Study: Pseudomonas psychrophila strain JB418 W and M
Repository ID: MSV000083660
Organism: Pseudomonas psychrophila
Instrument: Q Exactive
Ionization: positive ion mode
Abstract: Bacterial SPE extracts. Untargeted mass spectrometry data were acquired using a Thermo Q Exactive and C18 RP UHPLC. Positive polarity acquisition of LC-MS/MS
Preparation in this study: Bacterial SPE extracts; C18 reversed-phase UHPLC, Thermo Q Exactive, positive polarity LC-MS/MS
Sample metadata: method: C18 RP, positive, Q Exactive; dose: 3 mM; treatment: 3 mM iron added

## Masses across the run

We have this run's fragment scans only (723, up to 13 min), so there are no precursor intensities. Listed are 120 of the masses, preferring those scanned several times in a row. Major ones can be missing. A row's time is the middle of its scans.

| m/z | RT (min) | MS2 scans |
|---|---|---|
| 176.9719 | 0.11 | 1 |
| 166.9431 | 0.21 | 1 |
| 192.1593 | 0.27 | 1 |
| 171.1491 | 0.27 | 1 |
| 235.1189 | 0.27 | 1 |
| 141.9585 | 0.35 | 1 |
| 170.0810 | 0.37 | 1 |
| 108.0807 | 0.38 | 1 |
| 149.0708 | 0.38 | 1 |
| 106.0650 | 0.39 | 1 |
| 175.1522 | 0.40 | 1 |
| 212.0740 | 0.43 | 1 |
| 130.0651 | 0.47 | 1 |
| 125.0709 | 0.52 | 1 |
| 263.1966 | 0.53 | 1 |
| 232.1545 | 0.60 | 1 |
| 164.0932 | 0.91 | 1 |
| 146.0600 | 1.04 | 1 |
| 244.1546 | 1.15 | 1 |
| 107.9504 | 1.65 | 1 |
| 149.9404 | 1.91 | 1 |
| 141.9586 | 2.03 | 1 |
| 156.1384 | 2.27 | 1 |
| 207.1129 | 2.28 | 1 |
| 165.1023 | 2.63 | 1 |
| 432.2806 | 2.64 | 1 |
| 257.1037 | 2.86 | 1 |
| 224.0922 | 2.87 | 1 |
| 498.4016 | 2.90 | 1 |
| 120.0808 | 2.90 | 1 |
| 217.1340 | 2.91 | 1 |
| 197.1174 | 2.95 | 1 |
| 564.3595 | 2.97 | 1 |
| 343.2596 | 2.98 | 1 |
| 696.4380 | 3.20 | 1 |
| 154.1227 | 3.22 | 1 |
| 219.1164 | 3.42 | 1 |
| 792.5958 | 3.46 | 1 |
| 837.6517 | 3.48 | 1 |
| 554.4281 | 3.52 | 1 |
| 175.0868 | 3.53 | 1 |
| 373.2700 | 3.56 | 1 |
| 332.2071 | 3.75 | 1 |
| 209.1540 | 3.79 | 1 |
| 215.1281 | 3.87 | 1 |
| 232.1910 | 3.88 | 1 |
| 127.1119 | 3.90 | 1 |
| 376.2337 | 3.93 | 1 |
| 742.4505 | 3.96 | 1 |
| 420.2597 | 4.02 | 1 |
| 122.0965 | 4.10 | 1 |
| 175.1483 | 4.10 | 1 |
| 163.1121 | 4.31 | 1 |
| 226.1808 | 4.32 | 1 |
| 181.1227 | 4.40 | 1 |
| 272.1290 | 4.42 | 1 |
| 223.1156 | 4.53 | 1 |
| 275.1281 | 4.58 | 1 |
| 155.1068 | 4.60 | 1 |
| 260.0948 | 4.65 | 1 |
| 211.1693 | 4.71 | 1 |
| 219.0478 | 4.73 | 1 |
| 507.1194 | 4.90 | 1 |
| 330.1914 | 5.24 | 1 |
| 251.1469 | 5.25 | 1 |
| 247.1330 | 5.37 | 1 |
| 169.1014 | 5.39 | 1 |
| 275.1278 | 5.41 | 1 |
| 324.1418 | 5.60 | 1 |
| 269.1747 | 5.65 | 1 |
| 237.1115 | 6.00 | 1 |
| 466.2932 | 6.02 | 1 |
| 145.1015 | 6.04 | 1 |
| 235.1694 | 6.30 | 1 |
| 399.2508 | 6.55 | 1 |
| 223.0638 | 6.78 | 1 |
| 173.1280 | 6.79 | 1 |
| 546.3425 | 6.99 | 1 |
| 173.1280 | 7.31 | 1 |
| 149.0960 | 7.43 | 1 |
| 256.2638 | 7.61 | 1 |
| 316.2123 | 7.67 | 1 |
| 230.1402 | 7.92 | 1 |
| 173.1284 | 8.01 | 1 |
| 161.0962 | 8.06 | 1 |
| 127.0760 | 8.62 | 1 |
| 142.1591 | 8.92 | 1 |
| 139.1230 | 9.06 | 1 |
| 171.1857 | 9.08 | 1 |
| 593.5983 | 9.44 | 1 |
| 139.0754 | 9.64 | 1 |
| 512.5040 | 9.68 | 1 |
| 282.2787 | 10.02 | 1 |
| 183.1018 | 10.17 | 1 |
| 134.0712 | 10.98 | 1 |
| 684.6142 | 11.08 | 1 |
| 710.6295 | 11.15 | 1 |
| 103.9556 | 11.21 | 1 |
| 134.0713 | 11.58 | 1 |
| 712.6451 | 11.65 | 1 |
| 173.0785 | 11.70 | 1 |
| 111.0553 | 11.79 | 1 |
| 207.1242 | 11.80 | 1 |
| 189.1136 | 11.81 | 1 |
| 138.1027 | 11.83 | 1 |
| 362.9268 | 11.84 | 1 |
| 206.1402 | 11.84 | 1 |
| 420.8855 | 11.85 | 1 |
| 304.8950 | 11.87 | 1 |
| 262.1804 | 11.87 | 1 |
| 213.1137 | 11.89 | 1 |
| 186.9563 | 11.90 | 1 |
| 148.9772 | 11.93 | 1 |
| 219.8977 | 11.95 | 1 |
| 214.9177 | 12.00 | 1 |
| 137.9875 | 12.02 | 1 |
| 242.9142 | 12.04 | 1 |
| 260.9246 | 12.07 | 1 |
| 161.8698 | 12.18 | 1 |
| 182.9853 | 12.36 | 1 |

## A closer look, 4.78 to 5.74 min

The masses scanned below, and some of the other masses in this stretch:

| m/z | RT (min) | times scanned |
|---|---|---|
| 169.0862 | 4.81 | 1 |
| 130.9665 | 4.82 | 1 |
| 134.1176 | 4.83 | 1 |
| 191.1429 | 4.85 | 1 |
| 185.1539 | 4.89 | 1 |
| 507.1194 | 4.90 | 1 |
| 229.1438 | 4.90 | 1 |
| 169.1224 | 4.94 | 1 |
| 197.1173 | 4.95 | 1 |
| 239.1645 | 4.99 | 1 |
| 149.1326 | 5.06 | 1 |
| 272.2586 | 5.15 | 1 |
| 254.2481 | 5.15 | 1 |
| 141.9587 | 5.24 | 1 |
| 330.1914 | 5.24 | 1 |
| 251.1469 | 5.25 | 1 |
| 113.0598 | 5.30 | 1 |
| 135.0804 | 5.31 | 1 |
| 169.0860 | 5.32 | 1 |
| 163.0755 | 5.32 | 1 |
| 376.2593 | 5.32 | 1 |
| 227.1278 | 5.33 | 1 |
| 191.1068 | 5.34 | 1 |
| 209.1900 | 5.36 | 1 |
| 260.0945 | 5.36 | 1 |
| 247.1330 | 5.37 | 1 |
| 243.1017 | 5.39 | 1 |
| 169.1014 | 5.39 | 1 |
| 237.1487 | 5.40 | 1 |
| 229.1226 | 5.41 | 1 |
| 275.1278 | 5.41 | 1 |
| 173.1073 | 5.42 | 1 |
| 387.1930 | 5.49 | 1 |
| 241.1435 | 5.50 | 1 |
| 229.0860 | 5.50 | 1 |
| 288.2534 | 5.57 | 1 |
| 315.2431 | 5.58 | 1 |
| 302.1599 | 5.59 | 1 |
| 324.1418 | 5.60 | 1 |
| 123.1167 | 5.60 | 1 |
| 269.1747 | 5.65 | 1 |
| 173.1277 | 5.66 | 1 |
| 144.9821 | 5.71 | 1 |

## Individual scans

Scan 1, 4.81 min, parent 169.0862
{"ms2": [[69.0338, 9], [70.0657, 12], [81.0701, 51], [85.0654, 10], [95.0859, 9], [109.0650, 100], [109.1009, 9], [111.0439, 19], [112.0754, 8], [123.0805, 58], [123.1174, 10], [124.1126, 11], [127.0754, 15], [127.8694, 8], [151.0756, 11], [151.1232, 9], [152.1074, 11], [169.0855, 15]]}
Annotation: Formula only (level 4): C9H12O3, [M+H]+.
Peaks:
169.0855 C9H13O3+ precursor
151.0756 C9H11O2+ (H2O lost)
127.0754 C7H11O2+ (C2H2O lost)
123.0805 C8H11O+ (CH2O2 lost)
111.0439 C6H7O2+ (C3H6O lost)
109.0650 C7H9O+ (C2H4O2 lost)
95.0859 C7H11+ (C2H2O3 lost)
85.0654 C5H9O+ (C4H4O2 lost)
81.0701 C6H9+ (C3H4O3 lost)
69.0338 C4H5O+ (C5H8O2 lost)

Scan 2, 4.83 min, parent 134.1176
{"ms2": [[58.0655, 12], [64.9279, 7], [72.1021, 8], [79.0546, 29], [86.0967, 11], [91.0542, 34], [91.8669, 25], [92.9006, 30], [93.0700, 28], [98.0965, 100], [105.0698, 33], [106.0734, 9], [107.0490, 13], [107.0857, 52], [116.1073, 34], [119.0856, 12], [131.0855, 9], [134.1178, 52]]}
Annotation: Likely Diisopropanolamine, CC(O)CNCC(C)O (C6H15NO2, [M+H]+).

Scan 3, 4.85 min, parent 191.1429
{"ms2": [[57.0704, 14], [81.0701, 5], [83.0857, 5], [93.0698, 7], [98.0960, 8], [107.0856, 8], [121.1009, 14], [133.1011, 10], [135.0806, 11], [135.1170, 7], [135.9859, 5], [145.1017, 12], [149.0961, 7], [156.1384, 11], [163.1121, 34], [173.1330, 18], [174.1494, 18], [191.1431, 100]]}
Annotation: Ion formula C13H19O+; adduct and structure open. A better scan would help confirm this. Confidence 0.96.
Peaks:
191.1431 C13H19O+ precursor
173.1330 C13H17+ (H2O lost)
163.1121 C11H15O+ (C2H4 lost)
149.0961 C10H13O+ (C3H6 lost)
145.1017 C11H13+ (C2H6O lost)
135.1170 C10H15+ (C3H4O lost)
135.0806 C9H11O+ (C4H8 lost)
133.1011 C10H13+ (C3H6O lost)
121.1009 C9H13+ (C4H6O lost)
107.0856 C8H11+ (C5H8O lost)
93.0698 C7H9+ (C6H10O lost)
83.0857 C6H11+ (C7H8O lost)
81.0701 C6H9+ (C7H10O lost)
57.0704 C4H9+ (C9H10O lost)

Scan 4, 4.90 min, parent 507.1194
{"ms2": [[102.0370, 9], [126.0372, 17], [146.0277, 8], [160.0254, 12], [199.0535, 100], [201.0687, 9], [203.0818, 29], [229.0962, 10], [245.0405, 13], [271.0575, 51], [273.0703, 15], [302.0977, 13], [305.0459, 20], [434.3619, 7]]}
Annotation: Ion C22H27N4O4S3+, likely [M+H]+ of C22H26N4O4S3; structure open. Confidence 0.77.
Peaks:
302.0977 C17H18O3S+•
229.0962 C5H17N4O4S+
203.0818 C11H11N2O2+
201.0687 C8H13N2O2S+
160.0254 C6H10NS2+
146.0277 C5H8NO2S+
126.0372 C6H8NS+
102.0370 C4H8NS+

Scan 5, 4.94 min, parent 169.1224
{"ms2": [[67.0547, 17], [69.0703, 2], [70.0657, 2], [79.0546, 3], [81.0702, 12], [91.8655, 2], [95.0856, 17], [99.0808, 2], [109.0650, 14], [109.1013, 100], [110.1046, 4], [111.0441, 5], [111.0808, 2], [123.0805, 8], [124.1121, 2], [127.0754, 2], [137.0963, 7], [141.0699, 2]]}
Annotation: Ion formula C10H17O2+; adduct and structure open. Confidence 1.00.
Peaks:
137.0963 C9H13O+ (CH4O lost)
123.0805 C8H11O+ (C2H6O lost)
111.0441 C6H7O2+ (C4H10 lost)
109.1013 C8H13+ (C2H4O2 lost)
109.0650 C7H9O+ (C3H8O lost)
95.0856 C7H11+ (C3H6O2 lost)
81.0702 C6H9+ (C4H8O2 lost)
67.0547 C5H7+ (C5H10O2 lost)

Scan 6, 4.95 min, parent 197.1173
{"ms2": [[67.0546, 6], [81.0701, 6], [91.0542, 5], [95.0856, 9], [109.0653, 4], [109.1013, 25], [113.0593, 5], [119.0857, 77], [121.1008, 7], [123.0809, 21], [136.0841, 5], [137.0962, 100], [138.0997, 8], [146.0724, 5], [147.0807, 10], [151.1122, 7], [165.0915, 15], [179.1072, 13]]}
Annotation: Ion formula C11H17O3+; adduct and structure open. Confidence 1.00.
Peaks:
179.1072 C11H15O2+ (H2O lost)
165.0915 C10H13O2+ (CH4O lost)
151.1122 C10H15O+ (CH2O2 lost)
147.0807 C10H11O+
137.0962 C9H13O+ (C2H4O2 lost)
123.0809 C8H11O+ (C3H6O2 lost)
121.1008 C9H13+ (C2H4O3 lost)
119.0857 C9H11+ (C2H6O3 lost)
113.0593 C6H9O2+ (C5H8O lost)
109.1013 C8H13+ (C3H4O3 lost)
109.0653 C7H9O+ (C4H8O2 lost)
95.0856 C7H11+ (C4H6O3 lost)
91.0542 C7H7+ (C4H10O3 lost)
81.0701 C6H9+ (C5H8O3 lost)
67.0546 C5H7+ (C6H10O3 lost)

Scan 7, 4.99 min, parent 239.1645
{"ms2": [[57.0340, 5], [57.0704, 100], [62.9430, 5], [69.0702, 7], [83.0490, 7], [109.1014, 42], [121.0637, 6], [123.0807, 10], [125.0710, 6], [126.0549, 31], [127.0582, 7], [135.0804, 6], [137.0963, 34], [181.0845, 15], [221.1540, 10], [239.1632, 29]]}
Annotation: Ion formula C14H23O3+; adduct and structure open. Confidence 1.00.
Peaks:
239.1632 C14H23O3+ precursor
221.1540 C14H21O2+ (H2O lost)
137.0963 C9H13O+ (C5H10O2 lost)
135.0804 C9H11O+ (C5H12O2 lost)
123.0807 C8H11O+ (C6H12O2 lost)
109.1014 C8H13+ (C6H10O3 lost)
83.0490 C5H7O+ (C9H16O2 lost)
69.0702 C5H9+ (C9H14O3 lost)
57.0704 C4H9+ (C10H14O3 lost)
57.0340 C3H5O+ (C11H18O2 lost)

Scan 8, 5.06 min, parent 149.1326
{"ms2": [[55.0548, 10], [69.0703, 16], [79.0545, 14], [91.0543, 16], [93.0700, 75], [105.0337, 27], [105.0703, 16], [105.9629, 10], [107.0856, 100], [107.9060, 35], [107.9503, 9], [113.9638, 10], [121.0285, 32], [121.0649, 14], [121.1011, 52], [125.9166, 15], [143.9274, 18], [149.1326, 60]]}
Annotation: Ion formula C11H17+; adduct and structure open. This ion alone may not settle the call. Confidence 0.97.
Peaks:
149.1326 C11H17+ precursor
121.1011 C9H13+ (C2H4 lost)
107.0856 C8H11+ (C3H6 lost)
105.0703 C8H9+ (C3H8 lost)
93.0700 C7H9+ (C4H8 lost)
91.0543 C7H7+ (C4H10 lost)
79.0545 C6H7+ (C5H10 lost)
69.0703 C5H9+ (C6H8 lost)
55.0548 C4H7+ (C7H10 lost)

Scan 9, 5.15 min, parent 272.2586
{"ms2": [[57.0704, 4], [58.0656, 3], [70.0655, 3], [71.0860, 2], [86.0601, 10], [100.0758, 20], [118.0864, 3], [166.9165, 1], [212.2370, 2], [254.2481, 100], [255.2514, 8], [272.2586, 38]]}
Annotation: Ion C16H34NO2+, likely [M+H]+ of C16H33NO2; structure open. Confidence 0.81.
Chance of each structure for C16H33NO2 [M+H]+:
CCCCCCCCCCCCN1CCOC(O)C1 (in silico) 11%
not listed 89%
Peaks:
272.2586 C16H34NO2+ precursor
254.2481 C16H32NO+ (H2O lost)
100.0758 C5H10NO+ (C11H24O lost)
86.0601 C4H8NO+ (C12H26O lost)

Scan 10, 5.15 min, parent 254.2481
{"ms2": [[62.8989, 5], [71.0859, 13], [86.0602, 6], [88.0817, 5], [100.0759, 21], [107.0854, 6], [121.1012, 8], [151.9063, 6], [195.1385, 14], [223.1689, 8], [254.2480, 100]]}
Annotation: Ion formula C16H32NO+; adduct and structure open. Confidence 0.93.
Peaks:
254.2480 C16H32NO+ precursor
121.1012 C9H13+
107.0854 C8H11+
100.0759 C5H10NO+ (C11H22 lost)
86.0602 C4H8NO+ (C12H24 lost)
71.0859 C5H11+ (C11H21NO lost)

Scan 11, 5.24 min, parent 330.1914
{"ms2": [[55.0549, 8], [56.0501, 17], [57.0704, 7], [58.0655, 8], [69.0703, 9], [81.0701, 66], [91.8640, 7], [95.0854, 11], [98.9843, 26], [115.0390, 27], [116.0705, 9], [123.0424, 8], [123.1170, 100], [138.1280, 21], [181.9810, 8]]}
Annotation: Ion C16H28NO6+, likely [M+H]+ of C16H27NO6; structure open. Confidence 0.95. Class: Fatty Acyls.
Peaks:
138.1280 C9H16N+ (C7H12O6 lost)
123.1170 C9H15+
116.0705 C5H10NO2+
115.0390 C5H7O3+
95.0854 C7H11+
81.0701 C6H9+
69.0703 C5H9+
58.0655 C3H8N+
57.0704 C4H9+
56.0501 C3H6N+
55.0549 C4H7+

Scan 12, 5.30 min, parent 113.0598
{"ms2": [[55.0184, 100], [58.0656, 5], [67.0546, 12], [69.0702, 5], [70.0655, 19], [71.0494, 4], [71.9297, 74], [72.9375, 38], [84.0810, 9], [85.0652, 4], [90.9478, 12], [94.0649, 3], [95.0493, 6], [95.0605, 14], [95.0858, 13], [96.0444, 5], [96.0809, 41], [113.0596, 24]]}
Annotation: Losses from the precursor: CH2O2 to 67.0546. Fragments with one fitting formula: 95.0493 C6H7O+, 67.0546 C5H7+, 55.0184 C3H3O+.

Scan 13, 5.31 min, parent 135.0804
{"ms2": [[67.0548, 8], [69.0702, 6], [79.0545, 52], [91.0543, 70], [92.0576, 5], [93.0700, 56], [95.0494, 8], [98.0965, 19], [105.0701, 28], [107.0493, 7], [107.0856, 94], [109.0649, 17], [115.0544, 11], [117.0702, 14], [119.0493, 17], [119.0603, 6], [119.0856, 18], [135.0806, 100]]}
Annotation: Ion formula C9H11O+; adduct and structure open. Confidence 1.00.
Peaks:
135.0806 C9H11O+ precursor
119.0493 C8H7O+ (CH4 lost)
117.0702 C9H9+ (H2O lost)
109.0649 C7H9O+ (C2H2 lost)
107.0856 C8H11+ (CO lost)
107.0493 C7H7O+ (C2H4 lost)
105.0701 C8H9+ (CH2O lost)
95.0494 C6H7O+ (C3H4 lost)
93.0700 C7H9+ (C2H2O lost)
91.0543 C7H7+ (C2H4O lost)
79.0545 C6H7+ (C3H4O lost)
69.0702 C5H9+ (C4H2O lost)
67.0548 C5H7+ (C4H4O lost)

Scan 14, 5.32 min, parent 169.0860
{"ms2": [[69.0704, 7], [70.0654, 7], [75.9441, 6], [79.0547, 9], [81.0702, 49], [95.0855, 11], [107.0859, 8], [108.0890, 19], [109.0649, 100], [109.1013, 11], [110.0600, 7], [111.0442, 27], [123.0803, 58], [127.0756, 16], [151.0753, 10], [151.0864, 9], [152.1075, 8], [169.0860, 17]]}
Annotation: Ion C9H13O3+, likely [M+H]+ of C9H12O3; structure open. Confidence 0.92.
Chance of each structure for C9H12O3 [M+H]+:
3-methyl-2-(3-oxobutyl)-2H-furan-5-one, CC(=O)CCC1OC(=O)C=C1C 40%
3,5-dimethyl-5-(2-oxopropyl)furan-2-one, CC(=O)CC1(C)C=C(C)C(=O)O1 10%
CC(=O)CCC1=C(C)COC1=O (in silico) 5%
not listed 45%
Peaks:
169.0860 C9H13O3+ precursor
151.0753 C9H11O2+ (H2O lost)
127.0756 C7H11O2+ (C2H2O lost)
123.0803 C8H11O+ (CH2O2 lost)
111.0442 C6H7O2+ (C3H6O lost)
109.0649 C7H9O+ (C2H4O2 lost)
107.0859 C8H11+ (CH2O3 lost)
95.0855 C7H11+ (C2H2O3 lost)
81.0702 C6H9+ (C3H4O3 lost)
79.0547 C6H7+ (C3H6O3 lost)
69.0704 C5H9+ (C4H4O3 lost)

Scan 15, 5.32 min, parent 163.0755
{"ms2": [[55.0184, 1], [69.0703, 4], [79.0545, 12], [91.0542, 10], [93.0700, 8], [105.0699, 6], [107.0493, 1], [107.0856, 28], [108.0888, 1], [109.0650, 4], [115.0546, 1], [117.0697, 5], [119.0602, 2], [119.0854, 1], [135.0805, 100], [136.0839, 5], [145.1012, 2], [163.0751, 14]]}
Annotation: Ion formula C10H11O2+; adduct and structure open. Confidence 1.00.
Peaks:
163.0751 C10H11O2+ precursor
135.0805 C9H11O+ (CO lost)
117.0697 C9H9+ (CH2O2 lost)
107.0856 C8H11+ (C2O2 lost)
105.0699 C8H9+ (C2H2O2 lost)
93.0700 C7H9+ (C3H2O2 lost)
91.0542 C7H7+ (C3H4O2 lost)
79.0545 C6H7+ (C4H4O2 lost)

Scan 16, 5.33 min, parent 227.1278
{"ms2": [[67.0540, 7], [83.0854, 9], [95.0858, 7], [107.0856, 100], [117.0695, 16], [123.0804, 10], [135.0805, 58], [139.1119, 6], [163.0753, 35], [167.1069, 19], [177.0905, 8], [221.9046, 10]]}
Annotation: Ion formula C12H19O4+; adduct and structure open. Confidence 1.00.
Peaks:
177.0905 C11H13O2+
167.1069 C10H15O2+ (C2H4O2 lost)
163.0753 C10H11O2+
139.1119 C9H15O+ (C3H4O3 lost)
135.0805 C9H11O+ (C3H8O3 lost)
123.0804 C8H11O+ (C4H8O3 lost)
117.0695 C9H9+
107.0856 C8H11+ (C4H8O4 lost)
95.0858 C7H11+ (C5H8O4 lost)
83.0854 C6H11+ (C6H8O4 lost)
67.0540 C5H7+ (C7H12O4 lost)

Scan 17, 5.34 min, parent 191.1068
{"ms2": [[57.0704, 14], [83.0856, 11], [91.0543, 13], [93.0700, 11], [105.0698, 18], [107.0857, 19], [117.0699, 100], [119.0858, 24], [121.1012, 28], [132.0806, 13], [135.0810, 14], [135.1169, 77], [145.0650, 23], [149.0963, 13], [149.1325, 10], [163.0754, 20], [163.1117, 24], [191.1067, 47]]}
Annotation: Ion formula C12H15O2+; adduct and structure open. Confidence 1.00.
Peaks:
191.1067 C12H15O2+ precursor
163.1117 C11H15O+ (CO lost)
163.0754 C10H11O2+ (C2H4 lost)
149.0963 C10H13O+ (C2H2O lost)
145.0650 C10H9O+ (C2H6O lost)
135.1169 C10H15+ (C2O2 lost)
135.0810 C9H11O+ (C3H4O lost)
121.1012 C9H13+ (C3H2O2 lost)
119.0858 C9H11+ (C3H4O2 lost)
117.0699 C9H9+ (C3H6O2 lost)
107.0857 C8H11+ (C4H4O2 lost)
105.0698 C8H9+ (C4H6O2 lost)
93.0700 C7H9+ (C5H6O2 lost)
91.0543 C7H7+ (C5H8O2 lost)
83.0856 C6H11+ (C6H4O2 lost)
57.0704 C4H9+ (C8H6O2 lost)

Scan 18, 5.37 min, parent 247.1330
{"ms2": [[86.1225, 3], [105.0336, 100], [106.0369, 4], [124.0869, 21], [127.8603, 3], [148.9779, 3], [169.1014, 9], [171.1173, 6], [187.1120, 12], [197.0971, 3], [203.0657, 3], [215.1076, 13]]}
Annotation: Ion formula C15H19O3+; adduct and structure open. Confidence 1.00.
Chance of each structure for C15H18O3 [M+H]+:
methyl 1-benzoylcyclohexane-1-carboxylate, COC(=O)C1(C(=O)c2ccccc2)CCCCC1 30%
not listed 70%
Peaks:
215.1076 C14H15O2+ (CH4O lost)
187.1120 C13H15O+ (C2H4O2 lost)
171.1173 C13H15+ (C2H4O3 lost)
169.1014 C13H13+ (C2H6O3 lost)
105.0336 C7H5O+ (C8H14O2 lost)

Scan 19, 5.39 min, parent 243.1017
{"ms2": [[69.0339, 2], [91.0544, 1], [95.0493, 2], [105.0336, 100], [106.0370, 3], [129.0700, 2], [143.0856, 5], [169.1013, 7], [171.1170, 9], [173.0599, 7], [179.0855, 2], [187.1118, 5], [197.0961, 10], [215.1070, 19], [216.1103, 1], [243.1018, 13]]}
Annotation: Ion formula C15H15O3+; adduct and structure open. Confidence 1.00.
Peaks:
243.1018 C15H15O3+ precursor
215.1070 C14H15O2+ (CO lost)
197.0961 C14H13O+ (CH2O2 lost)
187.1118 C13H15O+ (C2O2 lost)
173.0599 C11H9O2+ (C4H6O lost)
171.1170 C13H15+ (C2O3 lost)
169.1013 C13H13+ (C2H2O3 lost)
143.0856 C11H11+ (C4H4O3 lost)
105.0336 C7H5O+ (C8H10O2 lost)

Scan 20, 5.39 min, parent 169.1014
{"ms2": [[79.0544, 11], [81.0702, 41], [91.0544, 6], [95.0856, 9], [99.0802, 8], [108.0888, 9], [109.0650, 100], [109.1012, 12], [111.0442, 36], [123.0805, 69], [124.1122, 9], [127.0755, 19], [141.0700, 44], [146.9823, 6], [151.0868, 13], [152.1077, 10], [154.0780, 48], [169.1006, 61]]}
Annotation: Ion formula C13H13+; adduct and structure open. May be an in-source fragment.

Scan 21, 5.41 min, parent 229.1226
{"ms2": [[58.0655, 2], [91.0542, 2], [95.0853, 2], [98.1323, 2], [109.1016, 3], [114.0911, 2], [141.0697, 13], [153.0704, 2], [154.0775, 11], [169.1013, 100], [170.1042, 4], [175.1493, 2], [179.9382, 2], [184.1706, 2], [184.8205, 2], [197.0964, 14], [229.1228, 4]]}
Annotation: Ion formula C15H17O2+; adduct and structure open. Confidence 1.00.
Peaks:
229.1228 C15H17O2+ precursor
197.0964 C14H13O+ (CH4O lost)
169.1013 C13H13+ (C2H4O2 lost)
154.0775 C12H10+•
141.0697 C11H9+ (C4H8O2 lost)

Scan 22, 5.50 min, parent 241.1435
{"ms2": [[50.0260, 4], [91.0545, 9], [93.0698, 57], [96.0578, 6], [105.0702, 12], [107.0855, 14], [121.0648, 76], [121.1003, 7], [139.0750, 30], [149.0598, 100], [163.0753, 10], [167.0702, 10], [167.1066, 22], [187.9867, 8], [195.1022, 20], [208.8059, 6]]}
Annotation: Ion formula probably C13H21O4+. Confidence 0.84.
Peaks:
195.1022 C11H15O3+ (C2H6O lost)
167.1066 C10H15O2+ (C3H6O2 lost)
167.0702 C9H11O3+ (C4H10O lost)
163.0753 C10H11O2+
139.0750 C8H11O2+ (C5H10O2 lost)
121.1003 C9H13+ (C4H8O4 lost)
121.0648 C8H9O+ (C5H12O3 lost)
107.0855 C8H11+ (C5H10O4 lost)
105.0702 C8H9+ (C5H12O4 lost)
93.0698 C7H9+ (C6H12O4 lost)
91.0545 C7H7+ (C6H14O4 lost)

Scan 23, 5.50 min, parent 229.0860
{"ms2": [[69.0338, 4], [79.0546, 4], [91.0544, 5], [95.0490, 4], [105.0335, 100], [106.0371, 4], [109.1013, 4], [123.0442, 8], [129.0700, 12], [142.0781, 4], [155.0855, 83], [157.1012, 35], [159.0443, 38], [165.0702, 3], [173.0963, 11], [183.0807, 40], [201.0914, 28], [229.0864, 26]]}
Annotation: Ion formula C14H13O3+; adduct and structure open. Confidence 0.99.
Peaks:
229.0864 C14H13O3+ precursor
201.0914 C13H13O2+ (CO lost)
183.0807 C13H11O+ (CH2O2 lost)
173.0963 C12H13O+ (C2O2 lost)
159.0443 C10H7O2+ (C4H6O lost)
157.1012 C12H13+ (C2O3 lost)
155.0855 C12H11+ (C2H2O3 lost)
129.0700 C10H9+ (C4H4O3 lost)
123.0442 C7H7O2+ (C7H6O lost)
105.0335 C7H5O+ (C7H8O2 lost)
95.0490 C6H7O+ (C8H6O2 lost)
91.0544 C7H7+ (C7H6O3 lost)
79.0546 C6H7+ (C8H6O3 lost)
69.0338 C4H5O+ (C10H8O2 lost)

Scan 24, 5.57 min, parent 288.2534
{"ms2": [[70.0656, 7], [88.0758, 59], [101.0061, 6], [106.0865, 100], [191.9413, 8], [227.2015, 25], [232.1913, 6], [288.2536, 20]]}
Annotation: [M+H]+ of C16H33NO3: Lauryl diethanolamide, CCCCCCCCCCCC(=O)N(CCO)CCO, or an isomer much like it. Confidence 0.99.
Chance of each structure for C16H33NO3 [M+H]+:
Lauryl diethanolamide, CCCCCCCCCCCC(=O)N(CCO)CCO 16%
not listed 84%
Peaks:
288.2536 C16H34NO3+ precursor
232.1913 C12H26NO3+ (C4H8 lost)
227.2015 C14H27O2+ (C2H7NO lost)
106.0865 C4H12NO2+ (C12H22O lost)
88.0758 C4H10NO+
70.0656 C4H8N+

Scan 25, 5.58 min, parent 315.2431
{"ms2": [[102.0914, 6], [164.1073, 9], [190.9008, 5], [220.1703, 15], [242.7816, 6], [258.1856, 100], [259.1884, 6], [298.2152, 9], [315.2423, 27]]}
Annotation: Ion formula probably C20H31N2O+. Confidence 0.88.
Peaks:
315.2423 C20H31N2O+ precursor
258.1856 C17H24NO+ (C3H7N lost)
220.1703 C14H22NO+ (C6H9N lost)
164.1073 C10H14NO+ (C10H17N lost)
102.0914 C5H12NO+

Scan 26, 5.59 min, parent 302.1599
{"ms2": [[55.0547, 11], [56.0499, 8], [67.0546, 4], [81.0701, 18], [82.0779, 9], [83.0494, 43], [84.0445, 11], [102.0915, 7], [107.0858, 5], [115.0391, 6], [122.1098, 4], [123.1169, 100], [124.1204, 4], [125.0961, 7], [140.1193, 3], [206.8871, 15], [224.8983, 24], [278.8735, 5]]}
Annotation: Ion formula C14H24NO6+; adduct and structure open. Confidence 0.96.
Peaks:
125.0961 C8H13O+ (C6H11NO5 lost)
123.1169 C9H15+ (C5H9NO6 lost)
115.0391 C5H7O3+ (C9H17NO3 lost)
107.0858 C8H11+ (C6H13NO6 lost)
102.0915 C5H12NO+
84.0445 C4H6NO+
83.0494 C5H7O+
81.0701 C6H9+
67.0546 C5H7+
56.0499 C3H6N+
55.0547 C4H7+

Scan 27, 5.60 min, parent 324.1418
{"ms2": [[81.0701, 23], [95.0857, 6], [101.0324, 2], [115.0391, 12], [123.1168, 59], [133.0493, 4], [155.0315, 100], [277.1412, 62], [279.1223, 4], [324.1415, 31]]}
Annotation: Ion C14H23NNaO6+, likely [M+Na]+ of C14H23NO6; structure open. Confidence 0.97.
Peaks:
324.1415 C14H23NNaO6+ precursor
155.0315 C5H8NaO4+ (C9H15NO2 lost)
123.1168 C9H15+
115.0391 C5H7O3+
95.0857 C7H11+
81.0701 C6H9+

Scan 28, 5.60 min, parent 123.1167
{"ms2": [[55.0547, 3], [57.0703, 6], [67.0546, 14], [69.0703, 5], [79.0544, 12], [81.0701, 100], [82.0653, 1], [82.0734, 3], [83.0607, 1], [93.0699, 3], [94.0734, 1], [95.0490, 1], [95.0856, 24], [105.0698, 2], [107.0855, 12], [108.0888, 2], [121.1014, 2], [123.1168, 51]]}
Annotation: Ion formula C9H15+; adduct and structure open. Confidence 1.00.
Peaks:
123.1168 C9H15+ precursor
107.0855 C8H11+ (CH4 lost)
95.0856 C7H11+ (C2H4 lost)
81.0701 C6H9+ (C3H6 lost)
79.0544 C6H7+ (C3H8 lost)
69.0703 C5H9+ (C4H6 lost)
67.0546 C5H7+ (C4H8 lost)
57.0703 C4H9+ (C5H6 lost)

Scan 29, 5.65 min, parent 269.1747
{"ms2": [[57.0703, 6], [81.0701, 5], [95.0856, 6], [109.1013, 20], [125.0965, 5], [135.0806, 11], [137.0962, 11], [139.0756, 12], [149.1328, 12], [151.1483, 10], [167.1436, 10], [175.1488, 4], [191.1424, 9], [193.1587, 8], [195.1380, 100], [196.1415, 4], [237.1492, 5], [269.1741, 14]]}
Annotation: Ion C15H25O4+, likely [M+H]+ of C15H24O4; structure open. Confidence 0.91.
Peaks:
269.1741 C15H25O4+ precursor
237.1492 C14H21O3+ (CH4O lost)
195.1380 C12H19O2+ (C3H6O2 lost)
193.1587 C13H21O+ (C2H4O3 lost)
191.1424 C13H19O+ (C2H6O3 lost)
175.1488 C13H19+ (C2H6O4 lost)
167.1436 C11H19O+ (C4H6O3 lost)
151.1483 C11H19+ (C4H6O4 lost)
149.1328 C11H17+ (C4H8O4 lost)
139.0756 C8H11O2+ (C7H14O2 lost)
137.0962 C9H13O+ (C6H12O3 lost)
135.0806 C9H11O+ (C6H14O3 lost)
125.0965 C8H13O+ (C7H12O3 lost)
109.1013 C8H13+ (C7H12O4 lost)
95.0856 C7H11+ (C8H14O4 lost)
81.0701 C6H9+ (C9H16O4 lost)
57.0703 C4H9+

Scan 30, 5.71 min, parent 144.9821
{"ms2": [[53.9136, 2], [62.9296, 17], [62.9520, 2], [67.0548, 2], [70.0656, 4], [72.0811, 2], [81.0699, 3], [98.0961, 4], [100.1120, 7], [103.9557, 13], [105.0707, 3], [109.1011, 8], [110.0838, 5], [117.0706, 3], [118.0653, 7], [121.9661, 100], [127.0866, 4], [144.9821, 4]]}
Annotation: Reads as inorganic or metal-containing ion. Confidence 0.80.

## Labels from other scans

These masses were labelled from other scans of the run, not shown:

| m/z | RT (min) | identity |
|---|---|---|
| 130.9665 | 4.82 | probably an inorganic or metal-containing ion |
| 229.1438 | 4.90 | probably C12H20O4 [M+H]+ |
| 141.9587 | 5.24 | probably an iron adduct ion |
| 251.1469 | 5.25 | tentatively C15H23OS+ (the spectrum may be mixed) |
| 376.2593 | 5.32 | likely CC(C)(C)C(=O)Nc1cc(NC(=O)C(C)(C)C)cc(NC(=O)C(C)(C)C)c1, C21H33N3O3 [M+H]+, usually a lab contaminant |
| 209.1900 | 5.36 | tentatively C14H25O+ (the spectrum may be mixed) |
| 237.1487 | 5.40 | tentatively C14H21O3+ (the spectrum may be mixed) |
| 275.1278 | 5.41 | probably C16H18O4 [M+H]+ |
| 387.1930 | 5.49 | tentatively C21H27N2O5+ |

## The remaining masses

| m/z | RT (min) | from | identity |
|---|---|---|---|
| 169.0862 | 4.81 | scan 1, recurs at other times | probably C9H12O3 [M+H]+ (perhaps background, or a peak's tail) |
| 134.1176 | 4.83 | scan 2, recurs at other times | likely Diisopropanolamine, C6H15NO2 [M+H]+, usually a lab contaminant (perhaps background, or a peak's tail) |
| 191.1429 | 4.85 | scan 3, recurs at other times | probably C13H19O+ (perhaps background, or a peak's tail) |
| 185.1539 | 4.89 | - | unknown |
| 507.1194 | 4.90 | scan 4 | probably C22H26N4O4S3 [M+H]+ |
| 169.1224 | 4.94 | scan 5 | C10H17O2+ |
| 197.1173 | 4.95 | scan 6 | C11H17O3+ |
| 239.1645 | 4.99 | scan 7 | C14H23O3+ |
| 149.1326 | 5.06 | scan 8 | probably C11H17+ |
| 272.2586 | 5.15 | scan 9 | probably C16H33NO2 [M+H]+ |
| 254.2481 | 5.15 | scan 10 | C16H32NO+ |
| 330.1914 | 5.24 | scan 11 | probably C16H27NO6 [M+H]+ |
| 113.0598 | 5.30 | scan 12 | unknown |
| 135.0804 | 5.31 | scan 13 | C9H11O+ |
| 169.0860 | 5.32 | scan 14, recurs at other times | probably C9H12O3 [M+H]+ (perhaps background, or a peak's tail) |
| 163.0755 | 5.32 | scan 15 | C10H11O2+ |
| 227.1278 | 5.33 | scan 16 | C12H19O4+ |
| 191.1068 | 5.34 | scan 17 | C12H15O2+ |
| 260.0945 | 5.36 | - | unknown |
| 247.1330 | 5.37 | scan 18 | C15H19O3+ |
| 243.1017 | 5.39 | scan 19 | C15H15O3+ |
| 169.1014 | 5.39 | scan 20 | probably C13H13+ |
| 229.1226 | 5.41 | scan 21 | C15H17O2+ |
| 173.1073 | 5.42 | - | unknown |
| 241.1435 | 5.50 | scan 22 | tentatively C13H21O4+ |
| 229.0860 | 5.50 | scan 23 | C14H13O3+ |
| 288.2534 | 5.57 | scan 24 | Lauryl diethanolamide or an isomer, C16H33NO3 [M+H]+, usually a lab contaminant |
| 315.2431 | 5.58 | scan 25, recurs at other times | tentatively C20H31N2O+ (perhaps background, or a peak's tail) |
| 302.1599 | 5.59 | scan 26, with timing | probably [M+H]+ of the molecule that gives 324.1418 (C14H23NO6) |
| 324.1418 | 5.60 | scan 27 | probably C14H23NO6 [M+Na]+ |
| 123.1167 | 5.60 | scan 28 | C9H15+ |
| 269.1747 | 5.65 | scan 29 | probably C15H24O4 [M+H]+ |
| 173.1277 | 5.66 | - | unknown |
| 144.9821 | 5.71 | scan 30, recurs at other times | probably an inorganic or metal-containing ion (perhaps background, or a peak's tail) |

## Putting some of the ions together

- At 5.60 min, 2 masses probably come from one molecule, C14H23NO6: 324.1418 [M+Na]+ and 302.1599 [M+H]+.